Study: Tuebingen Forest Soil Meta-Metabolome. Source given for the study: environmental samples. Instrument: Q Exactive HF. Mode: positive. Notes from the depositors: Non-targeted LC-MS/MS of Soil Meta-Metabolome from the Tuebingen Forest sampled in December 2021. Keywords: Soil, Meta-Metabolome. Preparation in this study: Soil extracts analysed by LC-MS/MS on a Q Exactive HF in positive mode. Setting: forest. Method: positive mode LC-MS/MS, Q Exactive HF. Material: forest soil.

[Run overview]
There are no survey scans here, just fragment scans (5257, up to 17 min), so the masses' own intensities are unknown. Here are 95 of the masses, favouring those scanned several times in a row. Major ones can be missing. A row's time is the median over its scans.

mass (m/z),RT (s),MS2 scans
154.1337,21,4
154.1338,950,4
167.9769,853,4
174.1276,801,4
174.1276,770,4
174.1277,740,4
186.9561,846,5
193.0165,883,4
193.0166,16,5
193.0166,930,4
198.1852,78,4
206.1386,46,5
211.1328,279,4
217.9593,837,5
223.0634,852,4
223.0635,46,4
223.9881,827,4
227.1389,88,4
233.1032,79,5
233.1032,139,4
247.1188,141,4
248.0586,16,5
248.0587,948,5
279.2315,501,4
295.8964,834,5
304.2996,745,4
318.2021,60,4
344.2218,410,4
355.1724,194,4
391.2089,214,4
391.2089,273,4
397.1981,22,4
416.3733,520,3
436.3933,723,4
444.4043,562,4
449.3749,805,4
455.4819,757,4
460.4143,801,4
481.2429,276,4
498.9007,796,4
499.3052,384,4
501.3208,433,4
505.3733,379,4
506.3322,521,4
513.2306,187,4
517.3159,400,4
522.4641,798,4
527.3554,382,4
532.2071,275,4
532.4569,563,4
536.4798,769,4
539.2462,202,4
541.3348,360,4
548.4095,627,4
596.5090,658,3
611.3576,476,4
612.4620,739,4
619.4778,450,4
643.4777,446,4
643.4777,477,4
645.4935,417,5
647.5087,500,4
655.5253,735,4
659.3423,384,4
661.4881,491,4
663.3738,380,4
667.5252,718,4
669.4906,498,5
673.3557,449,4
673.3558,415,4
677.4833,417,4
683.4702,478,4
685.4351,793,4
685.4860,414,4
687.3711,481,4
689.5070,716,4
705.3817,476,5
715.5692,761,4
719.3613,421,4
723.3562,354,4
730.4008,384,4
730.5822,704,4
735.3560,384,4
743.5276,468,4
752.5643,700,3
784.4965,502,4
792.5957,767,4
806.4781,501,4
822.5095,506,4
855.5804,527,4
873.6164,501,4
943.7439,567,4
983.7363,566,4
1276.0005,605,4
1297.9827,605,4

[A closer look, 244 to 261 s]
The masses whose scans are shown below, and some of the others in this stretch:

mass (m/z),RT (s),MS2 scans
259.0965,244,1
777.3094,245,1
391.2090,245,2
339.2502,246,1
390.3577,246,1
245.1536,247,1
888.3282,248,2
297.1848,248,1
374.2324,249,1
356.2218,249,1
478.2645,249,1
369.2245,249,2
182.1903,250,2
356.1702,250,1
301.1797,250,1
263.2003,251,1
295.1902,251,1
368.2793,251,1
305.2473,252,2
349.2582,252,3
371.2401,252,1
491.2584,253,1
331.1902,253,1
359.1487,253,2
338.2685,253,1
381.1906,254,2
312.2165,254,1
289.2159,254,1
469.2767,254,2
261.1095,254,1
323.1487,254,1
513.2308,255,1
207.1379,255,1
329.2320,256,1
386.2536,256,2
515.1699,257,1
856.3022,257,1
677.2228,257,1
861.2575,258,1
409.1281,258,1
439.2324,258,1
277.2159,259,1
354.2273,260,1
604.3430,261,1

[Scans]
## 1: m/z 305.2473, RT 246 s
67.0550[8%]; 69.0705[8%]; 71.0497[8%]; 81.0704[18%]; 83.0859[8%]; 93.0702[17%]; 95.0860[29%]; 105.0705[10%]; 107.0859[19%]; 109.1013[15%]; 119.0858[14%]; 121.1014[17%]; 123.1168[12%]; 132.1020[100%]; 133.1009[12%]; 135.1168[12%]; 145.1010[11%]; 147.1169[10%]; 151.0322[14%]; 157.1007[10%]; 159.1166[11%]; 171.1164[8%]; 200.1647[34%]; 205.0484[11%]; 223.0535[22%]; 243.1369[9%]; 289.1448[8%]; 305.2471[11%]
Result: The ion is C20H33O2+. Confidence 1.00.
Annotated peaks: 67.0550 C5H7+; 69.0705 C5H9+; 71.0497 C4H7O+; 81.0704 C6H9+; 83.0859 C6H11+; 93.0702 C7H9+; 95.0860 C7H11+; 105.0705 C8H9+; 107.0859 C8H11+; 109.1013 C8H13+; 119.0858 C9H11+; 157.1007 C12H13+; 305.2471 C20H33O2+ precursor
Ranked candidates for C20H32O2 [M+H]+: 10% Drostanolone, CC1CC2(C)C(CCC3C4CCC(O)C4(C)CCC32)CC1=O; 90% none of these

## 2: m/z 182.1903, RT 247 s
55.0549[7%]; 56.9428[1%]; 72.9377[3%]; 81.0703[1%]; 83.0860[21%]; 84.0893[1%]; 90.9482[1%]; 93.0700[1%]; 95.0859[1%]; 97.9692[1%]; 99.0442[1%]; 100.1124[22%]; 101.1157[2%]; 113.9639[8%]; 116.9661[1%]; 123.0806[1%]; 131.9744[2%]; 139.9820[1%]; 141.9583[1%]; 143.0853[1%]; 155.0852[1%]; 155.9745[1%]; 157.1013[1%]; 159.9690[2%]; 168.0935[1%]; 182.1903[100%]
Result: The ion is C12H24N+. Confidence 1.00.
Annotated peaks: 55.0549 C4H7+; 83.0860 C6H11+; 100.1124 C6H14N+; 182.1903 C12H24N+ precursor

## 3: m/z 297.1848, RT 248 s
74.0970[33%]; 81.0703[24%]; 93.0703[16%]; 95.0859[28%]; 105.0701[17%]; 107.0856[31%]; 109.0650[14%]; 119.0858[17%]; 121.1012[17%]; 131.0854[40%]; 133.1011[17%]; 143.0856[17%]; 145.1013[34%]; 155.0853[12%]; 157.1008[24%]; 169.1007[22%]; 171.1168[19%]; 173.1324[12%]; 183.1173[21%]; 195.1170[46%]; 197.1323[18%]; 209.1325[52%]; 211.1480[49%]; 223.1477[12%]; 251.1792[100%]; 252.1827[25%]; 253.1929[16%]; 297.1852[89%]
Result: The ion is C20H25O2+. Confidence 1.00.
Annotated peaks: 81.0703 C6H9+; 93.0703 C7H9+; 95.0859 C7H11+; 105.0701 C8H9+; 107.0856 C8H11+; 109.0650 C7H9O+; 119.0858 C9H11+; 143.0856 C11H11+; 155.0853 C12H11+; 157.1008 C12H13+; 169.1007 C13H13+; 171.1168 C13H15+; 173.1324 C13H17+; 183.1173 C14H15+; 195.1170 C15H15+; 197.1323 C15H17+; 209.1325 C16H17+; 211.1480 C16H19+; 223.1477 C17H19+; 251.1792 C19H23+; 297.1852 C20H25O2+ precursor

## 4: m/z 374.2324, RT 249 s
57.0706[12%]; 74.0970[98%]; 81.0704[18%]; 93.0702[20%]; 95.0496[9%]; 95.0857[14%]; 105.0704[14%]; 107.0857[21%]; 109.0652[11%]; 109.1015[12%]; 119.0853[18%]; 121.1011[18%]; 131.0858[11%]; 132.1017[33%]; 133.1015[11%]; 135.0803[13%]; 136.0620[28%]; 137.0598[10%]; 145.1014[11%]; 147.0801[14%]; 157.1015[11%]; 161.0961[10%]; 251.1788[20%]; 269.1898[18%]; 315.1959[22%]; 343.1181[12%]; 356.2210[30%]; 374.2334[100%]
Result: The ion is C22H32NO4+. Confidence 0.96.
Annotated peaks: 57.0706 C4H9+; 74.0970 C4H12N+; 81.0704 C6H9+; 93.0702 C7H9+; 95.0496 C6H7O+; 95.0857 C7H11+; 105.0704 C8H9+; 107.0857 C8H11+; 109.0652 C7H9O+; 109.1015 C8H13+; 119.0853 C9H11+; 132.1017 C6H14NO2+; 135.0803 C9H11O+; 137.0598 C8H9O2+; 147.0801 C10H11O+; 157.1015 C12H13+; 161.0961 C11H13O+; 251.1788 C19H23+; 269.1898 C19H25O+; 315.1959 C20H27O3+; 374.2334 C22H32NO4+ precursor
Ranked candidates for C22H31NO4 [M+H]+: 4% 16-hydroxy-17-nitrodocosa-4,7,9,11,13,19-hexaenal, CCC=CCC(C(O)CC=CC=CC=CC=CCC=CCCC=O)[N+](=O)[O-]; 3% 20-hydroxy-19-nitrodocosa-4,7,9,11,13,16-hexaenal, CCC(O)C(CC=CCC=CC=CC=CC=CCC=CCCC=O)[N+](=O)[O-]; 3% 14-hydroxy-13-nitrodocosa-4,7,9,11,16,19-hexaenal, CCC=CCC=CCC(O)C(C=CC=CC=CCC=CCCC=O)[N+](=O)[O-]; 90% none of these

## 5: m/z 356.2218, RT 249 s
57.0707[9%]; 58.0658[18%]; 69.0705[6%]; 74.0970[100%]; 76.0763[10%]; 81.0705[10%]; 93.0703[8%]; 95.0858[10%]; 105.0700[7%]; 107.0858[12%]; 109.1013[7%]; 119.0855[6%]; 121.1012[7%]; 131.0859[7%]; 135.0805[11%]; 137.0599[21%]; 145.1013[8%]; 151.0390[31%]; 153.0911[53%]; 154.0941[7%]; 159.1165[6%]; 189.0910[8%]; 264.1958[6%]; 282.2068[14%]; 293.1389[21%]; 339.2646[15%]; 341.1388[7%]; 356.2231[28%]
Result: Best ion formula, uncertain: C22H30NO3+. Confidence 0.63.
Annotated peaks: 57.0707 C4H9+; 58.0658 C3H8N+; 69.0705 C5H9+; 74.0970 C4H12N+; 76.0763 C3H10NO+; 81.0705 C6H9+; 93.0703 C7H9+; 95.0858 C7H11+; 105.0700 C8H9+; 107.0858 C8H11+; 109.1013 C8H13+; 119.0855 C9H11+; 135.0805 C9H11O+; 137.0599 C8H9O2+; 151.0390 C8H7O3+; 153.0911 C9H13O2+; 189.0910 C12H13O2+; 264.1958 C16H26NO2+; 356.2231 C22H30NO3+ precursor

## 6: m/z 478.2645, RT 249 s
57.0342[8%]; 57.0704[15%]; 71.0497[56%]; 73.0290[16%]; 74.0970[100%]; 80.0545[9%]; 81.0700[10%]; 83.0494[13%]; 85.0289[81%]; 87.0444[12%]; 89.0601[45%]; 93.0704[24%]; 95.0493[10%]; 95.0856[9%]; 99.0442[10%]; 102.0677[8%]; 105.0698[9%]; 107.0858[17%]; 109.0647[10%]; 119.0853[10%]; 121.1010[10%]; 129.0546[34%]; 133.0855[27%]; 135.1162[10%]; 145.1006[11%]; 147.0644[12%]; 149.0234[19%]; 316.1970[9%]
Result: Best ion formula, uncertain: C22H40NO10+. Confidence 0.89.
Annotated peaks: 57.0342 C3H5O+; 57.0704 C4H9+; 71.0497 C4H7O+; 73.0290 C3H5O2+; 81.0700 C6H9+; 83.0494 C5H7O+; 85.0289 C4H5O2+; 87.0444 C4H7O2+; 89.0601 C4H9O2+; 93.0704 C7H9+; 95.0493 C6H7O+; 95.0856 C7H11+; 99.0442 C5H7O2+; 105.0698 C8H9+; 107.0858 C8H11+; 109.0647 C7H9O+; 119.0853 C9H11+; 129.0546 C6H9O3+; 147.0644 C6H11O4+; 149.0234 C8H5O3+

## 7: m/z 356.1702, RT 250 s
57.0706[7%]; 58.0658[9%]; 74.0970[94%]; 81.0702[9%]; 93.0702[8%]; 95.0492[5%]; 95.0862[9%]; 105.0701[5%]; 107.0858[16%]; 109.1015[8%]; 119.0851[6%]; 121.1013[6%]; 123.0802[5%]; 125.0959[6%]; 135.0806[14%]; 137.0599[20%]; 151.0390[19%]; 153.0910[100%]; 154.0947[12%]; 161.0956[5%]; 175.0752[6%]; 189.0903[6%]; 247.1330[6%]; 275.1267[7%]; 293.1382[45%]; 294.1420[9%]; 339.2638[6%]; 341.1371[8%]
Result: The ion is C17H26NO7+. Confidence 0.98.
Annotated peaks: 57.0706 C4H9+; 81.0702 C6H9+; 93.0702 C7H9+; 95.0492 C6H7O+; 95.0862 C7H11+; 105.0701 C8H9+; 107.0858 C8H11+; 109.1015 C8H13+; 119.0851 C9H11+; 123.0802 C8H11O+; 125.0959 C8H13O+; 135.0806 C9H11O+; 137.0599 C8H9O2+; 151.0390 C8H7O3+; 153.0910 C9H13O2+; 161.0956 C11H13O+; 175.0752 C11H11O2+; 189.0903 C12H13O2+; 247.1330 C15H19O3+; 293.1382 C16H21O5+

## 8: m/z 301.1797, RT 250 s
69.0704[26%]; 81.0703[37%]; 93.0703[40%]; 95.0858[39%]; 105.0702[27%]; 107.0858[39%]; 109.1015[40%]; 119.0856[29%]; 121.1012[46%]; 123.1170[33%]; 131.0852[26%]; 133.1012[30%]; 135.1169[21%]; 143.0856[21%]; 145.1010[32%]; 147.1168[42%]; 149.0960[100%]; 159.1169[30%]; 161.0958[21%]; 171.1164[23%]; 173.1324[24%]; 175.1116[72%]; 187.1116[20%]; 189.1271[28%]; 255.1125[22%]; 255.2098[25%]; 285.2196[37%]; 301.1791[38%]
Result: The ion is C19H25O3+. Confidence 0.99.
Annotated peaks: 69.0704 C5H9+; 81.0703 C6H9+; 93.0703 C7H9+; 95.0858 C7H11+; 105.0702 C8H9+; 107.0858 C8H11+; 109.1015 C8H13+; 119.0856 C9H11+; 143.0856 C11H11+; 149.0960 C10H13O+; 161.0958 C11H13O+; 171.1164 C13H15+; 173.1324 C13H17+; 175.1116 C12H15O+; 187.1116 C13H15O+; 189.1271 C13H17O+; 301.1791 C19H25O3+ precursor

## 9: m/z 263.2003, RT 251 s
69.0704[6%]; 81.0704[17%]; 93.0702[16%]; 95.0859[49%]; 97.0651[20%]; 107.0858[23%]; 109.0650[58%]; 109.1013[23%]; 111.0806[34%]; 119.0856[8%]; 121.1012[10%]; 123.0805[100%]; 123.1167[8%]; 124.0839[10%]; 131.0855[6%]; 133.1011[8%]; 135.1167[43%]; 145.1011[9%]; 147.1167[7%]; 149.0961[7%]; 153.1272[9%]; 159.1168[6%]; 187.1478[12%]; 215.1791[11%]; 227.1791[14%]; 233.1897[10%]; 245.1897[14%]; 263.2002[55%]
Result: Ion C17H27O2+, likely [M+H]+ of C17H26O2; structure open. Confidence 0.77.
Annotated peaks: 69.0704 C5H9+; 81.0704 C6H9+; 93.0702 C7H9+; 95.0859 C7H11+; 97.0651 C6H9O+; 107.0858 C8H11+; 109.0650 C7H9O+; 109.1013 C8H13+; 111.0806 C7H11O+; 119.0856 C9H11+; 123.0805 C8H11O+; 149.0961 C10H13O+; 153.1272 C10H17O+; 187.1478 C14H19+; 215.1791 C16H23+; 227.1791 C17H23+; 233.1897 C16H25O+; 245.1897 C17H25O+; 263.2002 C17H27O2+ precursor
Ranked candidates for C17H26O2 [M+H]+: 18% CC1(CO)CCCC2(C)C3CCC(=O)C=C3CCC12; 82% none of these

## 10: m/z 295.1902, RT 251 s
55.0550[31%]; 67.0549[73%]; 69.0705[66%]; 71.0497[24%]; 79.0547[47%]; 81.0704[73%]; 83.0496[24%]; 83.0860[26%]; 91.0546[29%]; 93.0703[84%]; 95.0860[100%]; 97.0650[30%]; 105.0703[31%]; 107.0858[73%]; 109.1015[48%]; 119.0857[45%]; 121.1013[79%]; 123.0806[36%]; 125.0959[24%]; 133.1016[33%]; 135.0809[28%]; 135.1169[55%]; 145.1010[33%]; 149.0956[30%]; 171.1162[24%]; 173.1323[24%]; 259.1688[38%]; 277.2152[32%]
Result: The ion is C17H27O4+. Confidence 1.00.
Annotated peaks: 55.0550 C4H7+; 67.0549 C5H7+; 69.0705 C5H9+; 71.0497 C4H7O+; 79.0547 C6H7+; 81.0704 C6H9+; 83.0496 C5H7O+; 83.0860 C6H11+; 91.0546 C7H7+; 93.0703 C7H9+; 95.0860 C7H11+; 97.0650 C6H9O+; 105.0703 C8H9+; 107.0858 C8H11+; 109.1015 C8H13+; 119.0857 C9H11+; 123.0806 C8H11O+; 125.0959 C8H13O+; 135.0809 C9H11O+; 149.0956 C10H13O+; 173.1323 C13H17+; 259.1688 C17H23O2+

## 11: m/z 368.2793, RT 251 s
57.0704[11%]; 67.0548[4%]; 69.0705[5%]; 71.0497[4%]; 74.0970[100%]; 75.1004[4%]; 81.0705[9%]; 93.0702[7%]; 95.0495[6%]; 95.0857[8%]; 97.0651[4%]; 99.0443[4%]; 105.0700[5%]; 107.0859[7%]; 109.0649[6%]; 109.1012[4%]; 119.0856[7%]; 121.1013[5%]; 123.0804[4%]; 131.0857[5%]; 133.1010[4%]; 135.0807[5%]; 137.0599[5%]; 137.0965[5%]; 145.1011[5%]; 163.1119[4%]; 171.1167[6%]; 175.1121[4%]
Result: The ion is C21H38NO4+. Confidence 1.00.
Annotated peaks: 57.0704 C4H9+; 67.0548 C5H7+; 69.0705 C5H9+; 81.0705 C6H9+; 93.0702 C7H9+; 95.0495 C6H7O+; 95.0857 C7H11+; 97.0651 C6H9O+; 105.0700 C8H9+; 107.0859 C8H11+; 109.0649 C7H9O+; 109.1012 C8H13+; 119.0856 C9H11+; 123.0804 C8H11O+; 135.0807 C9H11O+; 137.0599 C8H9O2+; 137.0965 C9H13O+; 163.1119 C11H15O+; 171.1167 C13H15+

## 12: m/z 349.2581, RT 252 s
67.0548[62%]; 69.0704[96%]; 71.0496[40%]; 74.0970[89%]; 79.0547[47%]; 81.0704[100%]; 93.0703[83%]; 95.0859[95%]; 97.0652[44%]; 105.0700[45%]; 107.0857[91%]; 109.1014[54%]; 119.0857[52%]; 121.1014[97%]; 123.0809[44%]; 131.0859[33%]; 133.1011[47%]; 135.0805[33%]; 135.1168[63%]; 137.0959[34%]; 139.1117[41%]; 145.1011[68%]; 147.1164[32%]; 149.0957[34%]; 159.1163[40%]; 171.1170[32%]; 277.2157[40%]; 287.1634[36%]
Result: Best ion formula, uncertain: C18H37O6+. Confidence 0.81.
Annotated peaks: 67.0548 C5H7+; 69.0704 C5H9+; 71.0496 C4H7O+; 79.0547 C6H7+; 81.0704 C6H9+; 93.0703 C7H9+; 95.0859 C7H11+; 97.0652 C6H9O+; 105.0700 C8H9+; 107.0857 C8H11+; 109.1014 C8H13+; 119.0857 C9H11+; 123.0809 C8H11O+; 135.0805 C9H11O+; 137.0959 C9H13O+; 139.1117 C9H15O+; 149.0957 C10H13O+; 171.1170 C13H15+; 277.2157 C18H29O2+
Ranked candidates for C18H36O6 [M+H]+: 15% 9,10,12,13-Tetrahydroxyoctadecanoic acid, CCCCCC(O)C(O)CC(O)C(O)CCCCCCCC(=O)O; 4% 9,10,11,12-tetrahydroxyoctadecanoic acid, CCCCCCC(O)C(O)C(O)C(O)CCCCCCCC(=O)O; 3% Tetrasclerol E, CCCC(O)C(O)CCC(O)C(O)CCCCCCCCC(=O)O; 78% none of these

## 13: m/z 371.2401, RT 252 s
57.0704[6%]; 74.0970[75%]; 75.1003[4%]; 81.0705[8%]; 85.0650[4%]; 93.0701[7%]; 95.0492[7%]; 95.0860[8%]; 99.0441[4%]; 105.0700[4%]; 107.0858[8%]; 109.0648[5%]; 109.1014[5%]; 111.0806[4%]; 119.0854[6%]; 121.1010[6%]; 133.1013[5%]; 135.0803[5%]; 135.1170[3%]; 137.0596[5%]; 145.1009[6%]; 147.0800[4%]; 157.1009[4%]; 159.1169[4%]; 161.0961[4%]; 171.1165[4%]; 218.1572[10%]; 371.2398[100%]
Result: Best ion formula, uncertain: C18H36NaO6+. This ion alone may not settle the call.

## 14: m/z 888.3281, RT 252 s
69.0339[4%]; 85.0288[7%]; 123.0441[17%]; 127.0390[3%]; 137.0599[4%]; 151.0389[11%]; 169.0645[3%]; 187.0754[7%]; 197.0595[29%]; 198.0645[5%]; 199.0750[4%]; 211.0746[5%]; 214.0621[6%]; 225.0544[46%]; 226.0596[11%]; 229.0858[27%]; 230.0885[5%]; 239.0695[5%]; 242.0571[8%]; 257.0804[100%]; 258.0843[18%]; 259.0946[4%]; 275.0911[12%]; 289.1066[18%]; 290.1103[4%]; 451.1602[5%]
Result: Small ions: 123.0441 C7H7O2+, 85.0288 C4H5O2+.

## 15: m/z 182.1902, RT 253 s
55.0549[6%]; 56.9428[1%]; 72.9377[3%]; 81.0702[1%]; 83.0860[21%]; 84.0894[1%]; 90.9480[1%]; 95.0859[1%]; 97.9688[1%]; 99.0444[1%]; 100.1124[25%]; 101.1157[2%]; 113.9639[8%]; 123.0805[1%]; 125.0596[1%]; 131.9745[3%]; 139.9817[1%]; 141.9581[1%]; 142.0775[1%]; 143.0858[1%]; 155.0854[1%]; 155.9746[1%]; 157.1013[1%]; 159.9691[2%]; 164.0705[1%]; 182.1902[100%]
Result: The ion is C12H24N+. Confidence 1.00.
Annotated peaks: 55.0549 C4H7+; 83.0860 C6H11+; 100.1124 C6H14N+; 182.1902 C12H24N+ precursor

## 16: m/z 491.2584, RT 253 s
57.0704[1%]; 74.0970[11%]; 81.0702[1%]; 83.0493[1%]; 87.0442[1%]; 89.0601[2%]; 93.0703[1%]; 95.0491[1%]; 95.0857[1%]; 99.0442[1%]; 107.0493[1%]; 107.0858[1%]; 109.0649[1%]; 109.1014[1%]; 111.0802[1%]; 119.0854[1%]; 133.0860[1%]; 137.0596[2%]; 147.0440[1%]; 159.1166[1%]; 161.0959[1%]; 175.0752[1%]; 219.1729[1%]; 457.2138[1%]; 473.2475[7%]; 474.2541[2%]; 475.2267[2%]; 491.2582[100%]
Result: [M+Na]+ of C21H36N6O6; best candidate, uncertain: O=C(O)CCCCCNc1nc(NCCCCCC(=O)O)nc(NCCCCCC(=O)O)n1. This ion alone may not settle the call. Confidence 0.69.
Annotated peaks: 57.0704 C4H9+; 74.0970 C4H12N+; 81.0702 C6H9+; 83.0493 C5H7O+; 87.0442 C4H7O2+; 93.0703 C7H9+; 95.0491 C6H7O+; 95.0857 C7H11+; 99.0442 C5H7O2+; 107.0493 C7H7O+; 107.0858 C8H11+; 109.0649 C7H9O+; 109.1014 C8H13+; 111.0802 C7H11O+; 119.0854 C9H11+; 137.0596 C8H9O2+; 147.0440 C9H7O2+; 161.0959 C11H13O+; 175.0752 C11H11O2+; 473.2475 C21H34N6NaO5+; 475.2267 C20H32N6NaO6+; 491.2582 C21H36N6NaO6+ precursor

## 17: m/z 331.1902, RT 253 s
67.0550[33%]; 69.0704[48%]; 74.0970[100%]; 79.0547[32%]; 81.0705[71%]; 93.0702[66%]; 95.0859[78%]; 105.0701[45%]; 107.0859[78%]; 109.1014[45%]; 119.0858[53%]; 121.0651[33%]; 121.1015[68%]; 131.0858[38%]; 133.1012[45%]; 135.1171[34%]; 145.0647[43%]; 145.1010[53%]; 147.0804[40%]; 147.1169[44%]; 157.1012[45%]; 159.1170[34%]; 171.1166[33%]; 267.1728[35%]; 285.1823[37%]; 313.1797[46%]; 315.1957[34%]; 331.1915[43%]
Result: The ion is C20H27O4+. Confidence 1.00.
Annotated peaks: 67.0550 C5H7+; 69.0704 C5H9+; 79.0547 C6H7+; 81.0705 C6H9+; 93.0702 C7H9+; 95.0859 C7H11+; 105.0701 C8H9+; 107.0859 C8H11+; 109.1014 C8H13+; 119.0858 C9H11+; 121.0651 C8H9O+; 145.0647 C10H9O+; 147.0804 C10H11O+; 157.1012 C12H13+; 171.1166 C13H15+; 313.1797 C20H25O3+; 331.1915 C20H27O4+ precursor

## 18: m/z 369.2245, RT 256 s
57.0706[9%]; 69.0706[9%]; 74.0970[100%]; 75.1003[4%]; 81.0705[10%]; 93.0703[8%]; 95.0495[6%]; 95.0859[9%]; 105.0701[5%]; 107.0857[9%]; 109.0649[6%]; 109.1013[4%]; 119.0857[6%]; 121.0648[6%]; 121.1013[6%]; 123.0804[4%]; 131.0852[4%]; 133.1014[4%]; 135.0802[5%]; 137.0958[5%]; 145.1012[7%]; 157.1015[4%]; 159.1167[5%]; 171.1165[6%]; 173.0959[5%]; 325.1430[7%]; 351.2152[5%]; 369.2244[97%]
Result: Best ion formula, uncertain: C18H34NaO6+. This spectrum alone may not be enough to confirm it. Some main peaks are unassigned, so the spectrum may be mixed.

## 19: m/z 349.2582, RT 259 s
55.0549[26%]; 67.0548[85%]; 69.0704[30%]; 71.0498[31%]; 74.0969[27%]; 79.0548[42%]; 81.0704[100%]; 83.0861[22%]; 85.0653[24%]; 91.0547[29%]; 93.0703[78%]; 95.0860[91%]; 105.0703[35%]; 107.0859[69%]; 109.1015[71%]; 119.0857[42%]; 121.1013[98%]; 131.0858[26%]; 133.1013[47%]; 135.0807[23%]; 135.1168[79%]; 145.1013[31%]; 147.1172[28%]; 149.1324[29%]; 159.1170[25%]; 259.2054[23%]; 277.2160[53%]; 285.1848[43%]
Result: Ion C18H37O6+, likely [M+H]+ of C18H36O6; structure open. Confidence 0.96. Likely class: Fatty Acyls.
Annotated peaks: 55.0549 C4H7+; 67.0548 C5H7+; 69.0704 C5H9+; 71.0498 C4H7O+; 79.0548 C6H7+; 81.0704 C6H9+; 83.0861 C6H11+; 85.0653 C5H9O+; 91.0547 C7H7+; 93.0703 C7H9+; 95.0860 C7H11+; 105.0703 C8H9+; 107.0859 C8H11+; 109.1015 C8H13+; 119.0857 C9H11+; 135.0807 C9H11O+; 149.1324 C11H17+; 259.2054 C18H27O+; 277.2160 C18H29O2+
Ranked candidates for C18H36O6 [M+H]+: 19% 9,10,12,13-Tetrahydroxyoctadecanoic acid, CCCCCC(O)C(O)CC(O)C(O)CCCCCCCC(=O)O; 5% O=C(O)CCCCCCCC(O)CCC(O)C(O)CCCCCO (in silico); 76% none of these

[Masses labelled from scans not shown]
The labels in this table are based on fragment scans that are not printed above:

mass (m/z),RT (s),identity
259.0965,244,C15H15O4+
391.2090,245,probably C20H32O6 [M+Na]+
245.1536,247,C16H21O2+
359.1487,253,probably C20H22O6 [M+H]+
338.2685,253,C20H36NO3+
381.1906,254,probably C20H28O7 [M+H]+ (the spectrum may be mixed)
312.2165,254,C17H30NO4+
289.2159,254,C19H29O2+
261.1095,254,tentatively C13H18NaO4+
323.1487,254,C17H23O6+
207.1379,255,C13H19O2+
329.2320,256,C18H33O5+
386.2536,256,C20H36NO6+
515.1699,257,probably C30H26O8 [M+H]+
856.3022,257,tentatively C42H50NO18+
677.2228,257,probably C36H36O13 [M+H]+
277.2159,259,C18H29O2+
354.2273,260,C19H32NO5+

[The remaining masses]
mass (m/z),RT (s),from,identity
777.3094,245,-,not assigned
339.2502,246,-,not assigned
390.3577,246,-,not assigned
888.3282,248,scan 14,not assigned
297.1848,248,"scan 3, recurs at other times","C20H25O2+ (perhaps background, or a peak's tail)"
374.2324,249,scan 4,C22H32NO4+
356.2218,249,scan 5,tentatively C22H30NO3+
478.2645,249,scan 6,tentatively C22H40NO10+
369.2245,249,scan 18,tentatively C18H34NaO6+ (the spectrum may be mixed)
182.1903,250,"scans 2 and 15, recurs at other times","C12H24N+ (perhaps background, or a peak's tail)"
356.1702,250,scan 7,C17H26NO7+
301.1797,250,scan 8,C19H25O3+
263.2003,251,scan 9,probably C17H26O2 [M+H]+
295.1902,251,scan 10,C17H27O4+
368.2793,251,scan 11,C21H38NO4+
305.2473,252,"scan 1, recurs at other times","C20H33O2+ (perhaps background, or a peak's tail)"
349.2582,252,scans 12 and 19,probably C18H36O6 [M+H]+
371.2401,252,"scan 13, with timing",probably [M+Na]+ of the molecule that gives 349.2582 (C18H36O6)
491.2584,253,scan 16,"tentatively O=C(O)CCCCCNc1nc(NCCCCCC(=O)O)nc(NCCCCCC(=O)O)n1, C21H36N6O6 [M+Na]+, usually a lab contaminant"
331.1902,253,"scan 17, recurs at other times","C20H27O4+ (perhaps background, or a peak's tail)"
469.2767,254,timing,"probably [M+H]+ of the molecule that gives 491.2584 (C21H36N6O6), usually a lab contaminant"
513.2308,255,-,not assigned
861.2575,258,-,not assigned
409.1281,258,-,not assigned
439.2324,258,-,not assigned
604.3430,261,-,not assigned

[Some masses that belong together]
- At 252 s, 2 masses probably come from one molecule, C18H36O6: 349.2582 [M+H]+ and 371.2401 [M+Na]+.
- At 253 s, 2 masses probably come from one molecule, tentatively O=C(O)CCCCCNc1nc(NCCCCCC(=O)O)nc(NCCCCCC(=O)O)n1 (C21H36N6O6), usually a lab contaminant: 491.2584 [M+Na]+ and 469.2767 [M+H]+.